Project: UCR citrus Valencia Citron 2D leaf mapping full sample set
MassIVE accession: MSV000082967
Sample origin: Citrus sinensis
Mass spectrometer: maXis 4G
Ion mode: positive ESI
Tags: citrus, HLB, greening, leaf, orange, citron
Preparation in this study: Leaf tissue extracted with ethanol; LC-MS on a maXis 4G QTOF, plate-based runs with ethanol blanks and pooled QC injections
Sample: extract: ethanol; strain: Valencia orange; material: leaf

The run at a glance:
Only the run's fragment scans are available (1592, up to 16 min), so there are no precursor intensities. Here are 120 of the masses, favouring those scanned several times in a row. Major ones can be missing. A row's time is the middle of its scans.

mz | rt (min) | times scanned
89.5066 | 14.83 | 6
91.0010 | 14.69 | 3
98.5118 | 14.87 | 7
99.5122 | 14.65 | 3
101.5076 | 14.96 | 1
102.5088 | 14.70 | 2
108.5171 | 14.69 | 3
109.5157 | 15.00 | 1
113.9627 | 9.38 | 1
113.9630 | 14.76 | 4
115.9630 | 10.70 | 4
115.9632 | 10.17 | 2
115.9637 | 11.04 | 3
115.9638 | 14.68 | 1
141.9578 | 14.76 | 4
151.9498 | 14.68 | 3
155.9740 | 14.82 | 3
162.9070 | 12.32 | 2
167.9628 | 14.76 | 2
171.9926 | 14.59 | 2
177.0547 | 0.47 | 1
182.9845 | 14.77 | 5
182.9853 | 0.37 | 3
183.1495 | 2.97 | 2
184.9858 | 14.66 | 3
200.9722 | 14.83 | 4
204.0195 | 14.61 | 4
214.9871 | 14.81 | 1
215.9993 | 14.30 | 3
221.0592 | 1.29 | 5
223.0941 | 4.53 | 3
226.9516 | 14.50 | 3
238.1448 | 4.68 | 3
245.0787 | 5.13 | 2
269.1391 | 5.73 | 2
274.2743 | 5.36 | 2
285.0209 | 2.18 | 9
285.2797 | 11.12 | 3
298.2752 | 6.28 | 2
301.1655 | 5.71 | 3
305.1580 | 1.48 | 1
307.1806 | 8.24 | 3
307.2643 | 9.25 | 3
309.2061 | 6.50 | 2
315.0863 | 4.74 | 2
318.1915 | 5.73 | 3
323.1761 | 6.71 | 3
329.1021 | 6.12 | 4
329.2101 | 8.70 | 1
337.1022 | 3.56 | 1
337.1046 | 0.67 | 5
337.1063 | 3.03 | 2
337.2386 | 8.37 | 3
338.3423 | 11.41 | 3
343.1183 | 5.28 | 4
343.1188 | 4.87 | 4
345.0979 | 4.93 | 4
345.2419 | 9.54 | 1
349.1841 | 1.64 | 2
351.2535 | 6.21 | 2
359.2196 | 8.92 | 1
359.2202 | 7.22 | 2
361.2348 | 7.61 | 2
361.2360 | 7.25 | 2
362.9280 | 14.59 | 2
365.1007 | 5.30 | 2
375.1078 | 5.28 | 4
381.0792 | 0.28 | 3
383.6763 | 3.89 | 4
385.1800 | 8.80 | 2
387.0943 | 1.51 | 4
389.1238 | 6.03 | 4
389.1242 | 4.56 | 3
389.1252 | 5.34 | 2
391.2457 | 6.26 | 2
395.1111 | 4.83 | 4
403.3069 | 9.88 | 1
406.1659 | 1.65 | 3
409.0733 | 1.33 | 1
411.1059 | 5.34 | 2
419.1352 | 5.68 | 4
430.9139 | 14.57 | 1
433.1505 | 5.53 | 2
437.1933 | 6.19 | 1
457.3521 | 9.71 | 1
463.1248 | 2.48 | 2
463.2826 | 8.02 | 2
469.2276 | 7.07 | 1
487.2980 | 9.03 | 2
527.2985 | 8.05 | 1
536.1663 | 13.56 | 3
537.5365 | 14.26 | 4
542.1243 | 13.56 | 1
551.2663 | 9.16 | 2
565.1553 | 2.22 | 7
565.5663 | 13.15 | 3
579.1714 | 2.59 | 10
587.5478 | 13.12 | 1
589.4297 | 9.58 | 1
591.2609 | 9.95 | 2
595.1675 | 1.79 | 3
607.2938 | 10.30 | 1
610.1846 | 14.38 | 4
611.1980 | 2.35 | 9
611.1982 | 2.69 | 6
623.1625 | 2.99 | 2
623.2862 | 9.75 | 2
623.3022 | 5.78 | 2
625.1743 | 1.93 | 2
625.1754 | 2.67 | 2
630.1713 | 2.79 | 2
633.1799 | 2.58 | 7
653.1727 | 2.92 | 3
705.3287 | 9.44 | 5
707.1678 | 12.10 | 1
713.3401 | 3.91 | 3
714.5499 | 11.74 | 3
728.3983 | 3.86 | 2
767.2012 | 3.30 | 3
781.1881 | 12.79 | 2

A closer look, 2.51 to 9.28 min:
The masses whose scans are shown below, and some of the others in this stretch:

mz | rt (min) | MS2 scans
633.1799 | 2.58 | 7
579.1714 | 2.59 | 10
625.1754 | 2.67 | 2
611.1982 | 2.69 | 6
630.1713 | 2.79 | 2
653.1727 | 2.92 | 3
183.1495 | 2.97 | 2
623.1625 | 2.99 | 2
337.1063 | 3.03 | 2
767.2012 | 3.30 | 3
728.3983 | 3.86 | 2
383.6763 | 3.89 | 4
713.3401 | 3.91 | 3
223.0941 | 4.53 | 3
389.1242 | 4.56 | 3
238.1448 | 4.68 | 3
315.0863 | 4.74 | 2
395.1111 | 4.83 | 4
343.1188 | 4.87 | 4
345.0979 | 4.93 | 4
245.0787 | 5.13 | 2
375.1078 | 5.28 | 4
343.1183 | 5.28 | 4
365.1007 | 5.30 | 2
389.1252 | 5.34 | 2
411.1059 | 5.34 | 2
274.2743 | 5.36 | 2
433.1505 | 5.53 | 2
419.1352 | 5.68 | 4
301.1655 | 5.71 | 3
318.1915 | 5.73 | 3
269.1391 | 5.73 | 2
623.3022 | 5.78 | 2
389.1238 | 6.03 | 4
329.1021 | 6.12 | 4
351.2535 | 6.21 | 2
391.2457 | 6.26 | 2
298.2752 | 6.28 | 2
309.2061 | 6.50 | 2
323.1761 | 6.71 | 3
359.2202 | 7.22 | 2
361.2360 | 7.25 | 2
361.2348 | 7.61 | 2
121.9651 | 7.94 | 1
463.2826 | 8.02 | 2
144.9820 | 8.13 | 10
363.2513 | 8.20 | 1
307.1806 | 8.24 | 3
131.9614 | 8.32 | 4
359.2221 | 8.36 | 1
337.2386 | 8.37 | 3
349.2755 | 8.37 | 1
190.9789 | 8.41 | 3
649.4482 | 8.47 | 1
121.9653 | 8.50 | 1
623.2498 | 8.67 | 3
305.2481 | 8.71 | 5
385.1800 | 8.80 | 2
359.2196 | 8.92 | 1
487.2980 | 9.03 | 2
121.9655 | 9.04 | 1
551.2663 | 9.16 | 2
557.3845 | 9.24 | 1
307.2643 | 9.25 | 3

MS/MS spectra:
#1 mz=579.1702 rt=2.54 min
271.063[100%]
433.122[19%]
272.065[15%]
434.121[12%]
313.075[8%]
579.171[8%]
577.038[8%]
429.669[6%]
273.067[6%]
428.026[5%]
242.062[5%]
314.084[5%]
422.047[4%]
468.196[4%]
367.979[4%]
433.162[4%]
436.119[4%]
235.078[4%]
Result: Likely formula C27H30O14 ([M+H]+, ion C27H31O14+).
Assigned peaks:
  271.063 C8H15O10+
  313.075 C10H17O11+
  433.162 C26H25O6+
  579.171 C27H31O14+ precursor
Ranked candidates for C27H30O14 [M+H]+:
  Rhoifolin, CC1OC(OC2C(Oc3cc(O)c4c(=O)cc(-c5ccc(O)cc5)oc4c3)OC(CO)C(O)C2O)C(O)C(O)C1O, p=0.22
  not listed, p=0.78

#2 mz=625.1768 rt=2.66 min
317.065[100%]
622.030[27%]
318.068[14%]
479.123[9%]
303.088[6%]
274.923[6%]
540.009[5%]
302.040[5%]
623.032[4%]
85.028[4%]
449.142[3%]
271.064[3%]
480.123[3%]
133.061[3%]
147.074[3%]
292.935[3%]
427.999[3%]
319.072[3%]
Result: The ion is C28H33O16+.
Assigned peaks:
  317.065 C16H13O7+

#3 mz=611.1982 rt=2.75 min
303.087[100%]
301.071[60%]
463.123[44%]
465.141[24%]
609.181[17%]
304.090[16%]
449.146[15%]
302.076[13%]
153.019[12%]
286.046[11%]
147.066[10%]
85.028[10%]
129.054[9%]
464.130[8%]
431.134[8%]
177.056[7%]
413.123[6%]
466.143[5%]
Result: Tentative: Hesperidin (C28H34O15, [M+H]+), COc1ccc(C2CC(=O)c3c(O)cc(OC4OC(COC5OC(C)C(O)C(O)C5O)C(O)C(O)C4O)cc3O2)cc1O, or a close isomer. The isomer Neohesperidin (COc1ccc(C2CC(=O)c3c(O)cc(OC4OC(CO)C(O)C(O)C4OC4OC(C)C(O)C(O)C4O)cc3O2)cc1O) fits about as well.
Assigned peaks:
  85.028 C4H5O2+
  129.054 C6H9O3+
  147.066 C6H11O4+
  153.019 C7H5O4+
  303.087 C16H15O6+
  413.123 C22H21O8+
  431.134 C22H23O9+
  449.146 C22H25O10+
  465.141 C22H25O11+

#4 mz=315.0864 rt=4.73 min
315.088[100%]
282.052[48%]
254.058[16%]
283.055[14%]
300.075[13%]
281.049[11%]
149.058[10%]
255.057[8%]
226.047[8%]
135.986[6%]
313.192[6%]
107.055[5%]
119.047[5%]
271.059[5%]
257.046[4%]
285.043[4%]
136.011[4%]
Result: The ion is C17H15O6+.
Assigned peaks:
  119.047 C8H7O+
  257.046 C14H9O5+
  271.059 C15H11O5+
  315.088 C17H15O6+ precursor

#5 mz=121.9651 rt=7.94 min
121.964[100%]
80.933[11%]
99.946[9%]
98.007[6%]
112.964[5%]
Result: Likely inorganic or metal-containing ion. This scan alone may not settle the call.

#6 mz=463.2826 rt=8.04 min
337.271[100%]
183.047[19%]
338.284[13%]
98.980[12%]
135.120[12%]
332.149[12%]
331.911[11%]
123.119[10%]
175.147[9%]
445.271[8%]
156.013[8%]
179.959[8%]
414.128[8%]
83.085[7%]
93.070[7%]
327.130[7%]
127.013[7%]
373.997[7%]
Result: Likely CCCCCC=CCC=CCCCCCCCC(=O)OCC(O)COP(=O)(O)OCC or a close isomer (C23H43O7P, [M+H]+). Likely class: Glycerophospholipids.
Assigned peaks:
  83.085 C6H11+
  93.070 C7H9+
  175.147 C13H19+
  337.271 C21H37O3+
  445.271 C23H42O6P+

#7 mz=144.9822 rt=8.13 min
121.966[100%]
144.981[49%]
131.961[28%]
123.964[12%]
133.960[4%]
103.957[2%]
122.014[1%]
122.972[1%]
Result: Likely inorganic or metal-containing ion.

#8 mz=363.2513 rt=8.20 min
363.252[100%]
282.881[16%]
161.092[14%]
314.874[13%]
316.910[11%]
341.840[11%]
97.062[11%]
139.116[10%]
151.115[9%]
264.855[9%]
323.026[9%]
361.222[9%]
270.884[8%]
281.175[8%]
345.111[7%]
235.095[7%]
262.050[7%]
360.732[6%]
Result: Best ion formula, uncertain: C22H35O4+. This scan alone may not settle the call.

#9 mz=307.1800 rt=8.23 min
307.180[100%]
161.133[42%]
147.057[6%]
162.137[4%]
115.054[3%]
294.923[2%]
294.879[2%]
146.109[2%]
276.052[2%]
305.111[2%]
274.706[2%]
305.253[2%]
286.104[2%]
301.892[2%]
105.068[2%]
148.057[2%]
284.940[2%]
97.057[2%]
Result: The ion is C20H23N2O+. This scan alone may not settle the call.
Assigned peaks:
  115.054 C9H7+
  161.133 C12H17+
  307.180 C20H23N2O+ precursor

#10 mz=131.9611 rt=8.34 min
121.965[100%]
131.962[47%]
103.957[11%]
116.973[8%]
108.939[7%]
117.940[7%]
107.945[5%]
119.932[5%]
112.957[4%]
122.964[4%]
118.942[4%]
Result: Likely inorganic or metal-containing ion.

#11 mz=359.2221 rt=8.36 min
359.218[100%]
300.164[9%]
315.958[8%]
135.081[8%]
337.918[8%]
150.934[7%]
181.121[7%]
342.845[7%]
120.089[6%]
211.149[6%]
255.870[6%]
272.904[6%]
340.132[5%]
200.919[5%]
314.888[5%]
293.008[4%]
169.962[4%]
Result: Best ion formula, uncertain: C20H32NaO4+. This ion alone may not settle the call.

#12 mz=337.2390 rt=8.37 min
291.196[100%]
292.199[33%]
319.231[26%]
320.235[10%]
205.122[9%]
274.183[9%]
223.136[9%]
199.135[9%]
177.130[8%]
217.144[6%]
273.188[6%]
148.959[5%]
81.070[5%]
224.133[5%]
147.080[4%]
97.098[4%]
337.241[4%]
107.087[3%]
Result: Best ion formula, uncertain: C20H33O4+.
Assigned peaks:
  81.070 C6H9+
  147.080 C10H11O+
  205.122 C13H17O2+
  217.144 C11H21O4+
  291.196 C18H27O3+

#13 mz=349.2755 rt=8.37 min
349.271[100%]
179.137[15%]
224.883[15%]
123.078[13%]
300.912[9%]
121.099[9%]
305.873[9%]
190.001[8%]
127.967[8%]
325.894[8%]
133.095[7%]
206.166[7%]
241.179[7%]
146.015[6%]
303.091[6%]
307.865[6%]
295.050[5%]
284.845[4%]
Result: The ion is C22H37O3+. This scan alone may not settle the call.

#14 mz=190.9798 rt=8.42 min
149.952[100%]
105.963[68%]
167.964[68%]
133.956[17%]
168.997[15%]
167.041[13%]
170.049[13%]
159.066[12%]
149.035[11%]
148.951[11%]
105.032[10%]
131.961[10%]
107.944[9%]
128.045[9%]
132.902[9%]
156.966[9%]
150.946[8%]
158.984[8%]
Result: Likely inorganic or metal-containing ion. This scan alone may not settle the call.

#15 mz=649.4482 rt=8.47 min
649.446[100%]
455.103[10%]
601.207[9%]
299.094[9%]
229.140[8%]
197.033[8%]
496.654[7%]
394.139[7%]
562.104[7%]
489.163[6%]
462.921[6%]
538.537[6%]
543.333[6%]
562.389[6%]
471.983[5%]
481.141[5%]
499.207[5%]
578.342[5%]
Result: Best ion formula, uncertain: C32H66NaO11+. This ion alone may not settle the call.

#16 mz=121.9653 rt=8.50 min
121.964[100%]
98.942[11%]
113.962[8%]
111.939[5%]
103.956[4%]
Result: Likely inorganic or metal-containing ion. This scan alone may not settle the call.

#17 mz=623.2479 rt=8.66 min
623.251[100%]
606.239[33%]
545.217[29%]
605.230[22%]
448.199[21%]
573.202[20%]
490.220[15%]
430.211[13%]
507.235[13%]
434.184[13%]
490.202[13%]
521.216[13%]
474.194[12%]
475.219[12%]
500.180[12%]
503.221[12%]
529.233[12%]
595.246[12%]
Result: Best ion formula, uncertain: C35H35N4O7+. This scan alone may not settle the call.
Assigned peaks:
  430.211 C26H28N3O3+
  434.184 C28H24N3O2+
  448.199 C29H26N3O2+
  474.194 C34H24N3+
  490.202 C32H28NO4+
  490.220 C29H32NO6+
  521.216 C31H29N4O4+
  529.233 C31H33N2O6+
  545.217 C33H29N4O4+
  623.251 C35H35N4O7+ precursor

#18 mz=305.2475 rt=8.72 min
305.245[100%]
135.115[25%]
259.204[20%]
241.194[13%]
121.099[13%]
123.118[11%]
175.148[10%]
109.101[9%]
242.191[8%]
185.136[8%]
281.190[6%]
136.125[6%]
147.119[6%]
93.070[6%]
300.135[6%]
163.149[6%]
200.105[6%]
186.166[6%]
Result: The ion is C20H33O2+.

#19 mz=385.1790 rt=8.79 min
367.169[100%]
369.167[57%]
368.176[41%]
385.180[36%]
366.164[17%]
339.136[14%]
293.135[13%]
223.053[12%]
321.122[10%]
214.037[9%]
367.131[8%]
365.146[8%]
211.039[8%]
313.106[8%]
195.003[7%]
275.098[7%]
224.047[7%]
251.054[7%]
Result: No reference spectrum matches. No formula scored well. Mass differences fit H2O to 367.169, C2H6O to 339.136.

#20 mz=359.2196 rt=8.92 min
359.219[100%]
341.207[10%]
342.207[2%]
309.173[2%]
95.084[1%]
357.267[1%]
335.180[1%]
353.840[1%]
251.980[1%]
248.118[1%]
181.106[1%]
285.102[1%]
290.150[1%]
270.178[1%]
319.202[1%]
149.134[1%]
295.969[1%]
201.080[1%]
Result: Likely formula C20H32O4 ([M+Na]+, ion C20H32NaO4+).

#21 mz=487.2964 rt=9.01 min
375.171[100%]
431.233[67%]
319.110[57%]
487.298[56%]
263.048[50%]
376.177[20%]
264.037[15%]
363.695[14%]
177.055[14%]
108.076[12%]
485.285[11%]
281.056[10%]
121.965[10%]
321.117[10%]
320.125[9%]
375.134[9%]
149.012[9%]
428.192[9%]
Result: Likely formula C29H43O4P ([M+H]+, ion C29H44O4P+). This scan alone may not settle the call.
Assigned peaks:
  319.110 C17H20O4P+
  375.171 C21H28O4P+
  431.233 C25H36O4P+
  487.298 C29H44O4P+ precursor
Ranked candidates for C29H43O4P [M+H]+:
  CC(C)(C)c1cc2c(c(C(C)(C)C)c1)OP(=O)(O)Oc1c(cc(C(C)(C)C)cc1C(C)(C)C)C2, p=0.33
  not listed, p=0.67

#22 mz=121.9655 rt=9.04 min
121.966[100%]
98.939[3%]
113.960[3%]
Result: Likely inorganic or metal-containing ion.

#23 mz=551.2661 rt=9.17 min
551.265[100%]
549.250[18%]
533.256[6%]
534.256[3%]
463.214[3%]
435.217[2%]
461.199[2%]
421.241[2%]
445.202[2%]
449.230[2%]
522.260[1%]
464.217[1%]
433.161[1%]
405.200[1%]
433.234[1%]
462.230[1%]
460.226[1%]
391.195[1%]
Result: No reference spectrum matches. Tentative formulas, best first: C27H44NaO8S+, score 0.15. Mass differences fit H2O to 533.256.

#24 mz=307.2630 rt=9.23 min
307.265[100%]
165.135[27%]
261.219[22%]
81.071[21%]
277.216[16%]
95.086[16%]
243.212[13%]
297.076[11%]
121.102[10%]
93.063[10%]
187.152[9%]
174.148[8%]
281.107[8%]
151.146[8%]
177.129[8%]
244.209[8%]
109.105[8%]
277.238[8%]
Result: Best ion formula, uncertain: C20H35O2+.

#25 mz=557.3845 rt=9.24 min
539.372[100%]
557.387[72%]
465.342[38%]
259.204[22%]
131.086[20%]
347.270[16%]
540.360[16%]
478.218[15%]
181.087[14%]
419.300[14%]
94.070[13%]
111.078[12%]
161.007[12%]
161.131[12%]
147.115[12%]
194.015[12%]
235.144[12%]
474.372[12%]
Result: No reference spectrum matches. No formula scored well. Mass differences fit H2O to 539.372.

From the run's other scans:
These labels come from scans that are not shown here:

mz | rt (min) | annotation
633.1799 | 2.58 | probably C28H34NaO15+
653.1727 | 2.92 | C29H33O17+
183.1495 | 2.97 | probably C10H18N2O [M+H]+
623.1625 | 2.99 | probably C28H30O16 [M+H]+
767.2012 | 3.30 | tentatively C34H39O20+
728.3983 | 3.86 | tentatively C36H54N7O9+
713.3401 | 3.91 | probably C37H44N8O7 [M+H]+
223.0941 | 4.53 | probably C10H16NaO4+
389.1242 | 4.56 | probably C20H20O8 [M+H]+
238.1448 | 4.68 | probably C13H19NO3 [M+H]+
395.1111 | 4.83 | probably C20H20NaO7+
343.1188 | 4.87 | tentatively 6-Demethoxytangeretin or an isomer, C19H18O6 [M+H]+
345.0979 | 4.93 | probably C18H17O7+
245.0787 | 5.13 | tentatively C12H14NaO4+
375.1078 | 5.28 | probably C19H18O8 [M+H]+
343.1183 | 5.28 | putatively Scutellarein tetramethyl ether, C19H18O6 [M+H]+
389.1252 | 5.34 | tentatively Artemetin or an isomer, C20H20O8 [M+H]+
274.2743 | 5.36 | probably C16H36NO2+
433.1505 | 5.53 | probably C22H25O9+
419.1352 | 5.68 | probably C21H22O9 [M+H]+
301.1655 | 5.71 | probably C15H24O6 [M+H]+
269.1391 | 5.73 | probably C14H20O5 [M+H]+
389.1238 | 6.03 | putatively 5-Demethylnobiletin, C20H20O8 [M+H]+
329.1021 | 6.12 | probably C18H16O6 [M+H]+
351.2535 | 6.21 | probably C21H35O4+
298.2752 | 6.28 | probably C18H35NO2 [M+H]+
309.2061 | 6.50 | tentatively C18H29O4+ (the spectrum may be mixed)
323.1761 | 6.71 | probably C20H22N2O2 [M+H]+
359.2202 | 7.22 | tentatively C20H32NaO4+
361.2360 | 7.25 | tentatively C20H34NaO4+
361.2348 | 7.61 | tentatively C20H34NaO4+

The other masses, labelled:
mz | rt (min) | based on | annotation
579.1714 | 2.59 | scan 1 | probably C27H30O14 [M+H]+
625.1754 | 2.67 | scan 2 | C28H33O16+
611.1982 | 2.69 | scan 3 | tentatively Hesperidin or an isomer, C28H34O15 [M+H]+
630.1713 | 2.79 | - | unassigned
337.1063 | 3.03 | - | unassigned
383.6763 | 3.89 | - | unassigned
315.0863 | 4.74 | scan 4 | C17H15O6+
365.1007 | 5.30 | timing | probably [M+Na]+ of the molecule that gives 343.1183 (putatively Scutellarein tetramethyl ether)
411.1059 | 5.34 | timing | probably [M+Na]+ of the molecule that gives 389.1252 (tentatively Artemetin or an isomer)
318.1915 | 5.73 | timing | probably [M+NH4]+ of the molecule that gives 301.1655 (C15H24O6)
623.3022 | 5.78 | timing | probably [2M+Na]+ of the molecule that gives 301.1655 (C15H24O6)
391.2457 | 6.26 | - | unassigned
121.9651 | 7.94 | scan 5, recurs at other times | probably an inorganic or metal-containing ion (perhaps background, or a peak's tail)
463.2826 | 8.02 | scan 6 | likely CCCCCC=CCC=CCCCCCCCC(=O)OCC(O)COP(=O)(O)OCC or an isomer, C23H43O7P [M+H]+
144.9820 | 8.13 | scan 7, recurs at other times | probably an inorganic or metal-containing ion (perhaps background, or a peak's tail)
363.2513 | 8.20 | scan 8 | tentatively C22H35O4+
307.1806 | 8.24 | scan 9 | probably C20H23N2O+
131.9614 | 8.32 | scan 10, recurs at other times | probably an inorganic or metal-containing ion (perhaps background, or a peak's tail)
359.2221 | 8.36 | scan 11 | tentatively C20H32NaO4+
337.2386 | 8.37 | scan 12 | tentatively C20H33O4+
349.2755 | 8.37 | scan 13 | probably C22H37O3+
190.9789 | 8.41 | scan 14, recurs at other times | probably an inorganic or metal-containing ion (perhaps background, or a peak's tail)
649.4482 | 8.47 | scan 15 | tentatively C32H66NaO11+
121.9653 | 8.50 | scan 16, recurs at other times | probably an inorganic or metal-containing ion (perhaps background, or a peak's tail)
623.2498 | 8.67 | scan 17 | tentatively C35H35N4O7+
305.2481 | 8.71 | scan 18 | probably C20H33O2+
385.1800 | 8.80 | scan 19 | unassigned
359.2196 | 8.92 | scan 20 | probably C20H32O4 [M+Na]+
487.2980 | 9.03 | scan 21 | probably C29H43O4P [M+H]+
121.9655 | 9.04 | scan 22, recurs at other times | probably an inorganic or metal-containing ion (perhaps background, or a peak's tail)
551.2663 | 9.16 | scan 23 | unassigned
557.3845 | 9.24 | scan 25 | unassigned
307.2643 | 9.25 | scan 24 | tentatively C20H35O2+

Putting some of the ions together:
- At 5.28 min, 2 masses probably come from one molecule, putatively Scutellarein tetramethyl ether (C19H18O6): 343.1183 [M+H]+ and 365.1007 [M+Na]+.
- At 5.34 min, 2 masses probably come from one molecule, tentatively Artemetin or an isomer (C20H20O8): 389.1252 [M+H]+ and 411.1059 [M+Na]+.
- At 5.71 min, 3 masses probably come from one molecule, C15H24O6: 301.1655 [M+H]+, 318.1915 [M+NH4]+ and 623.3022 [2M+Na]+.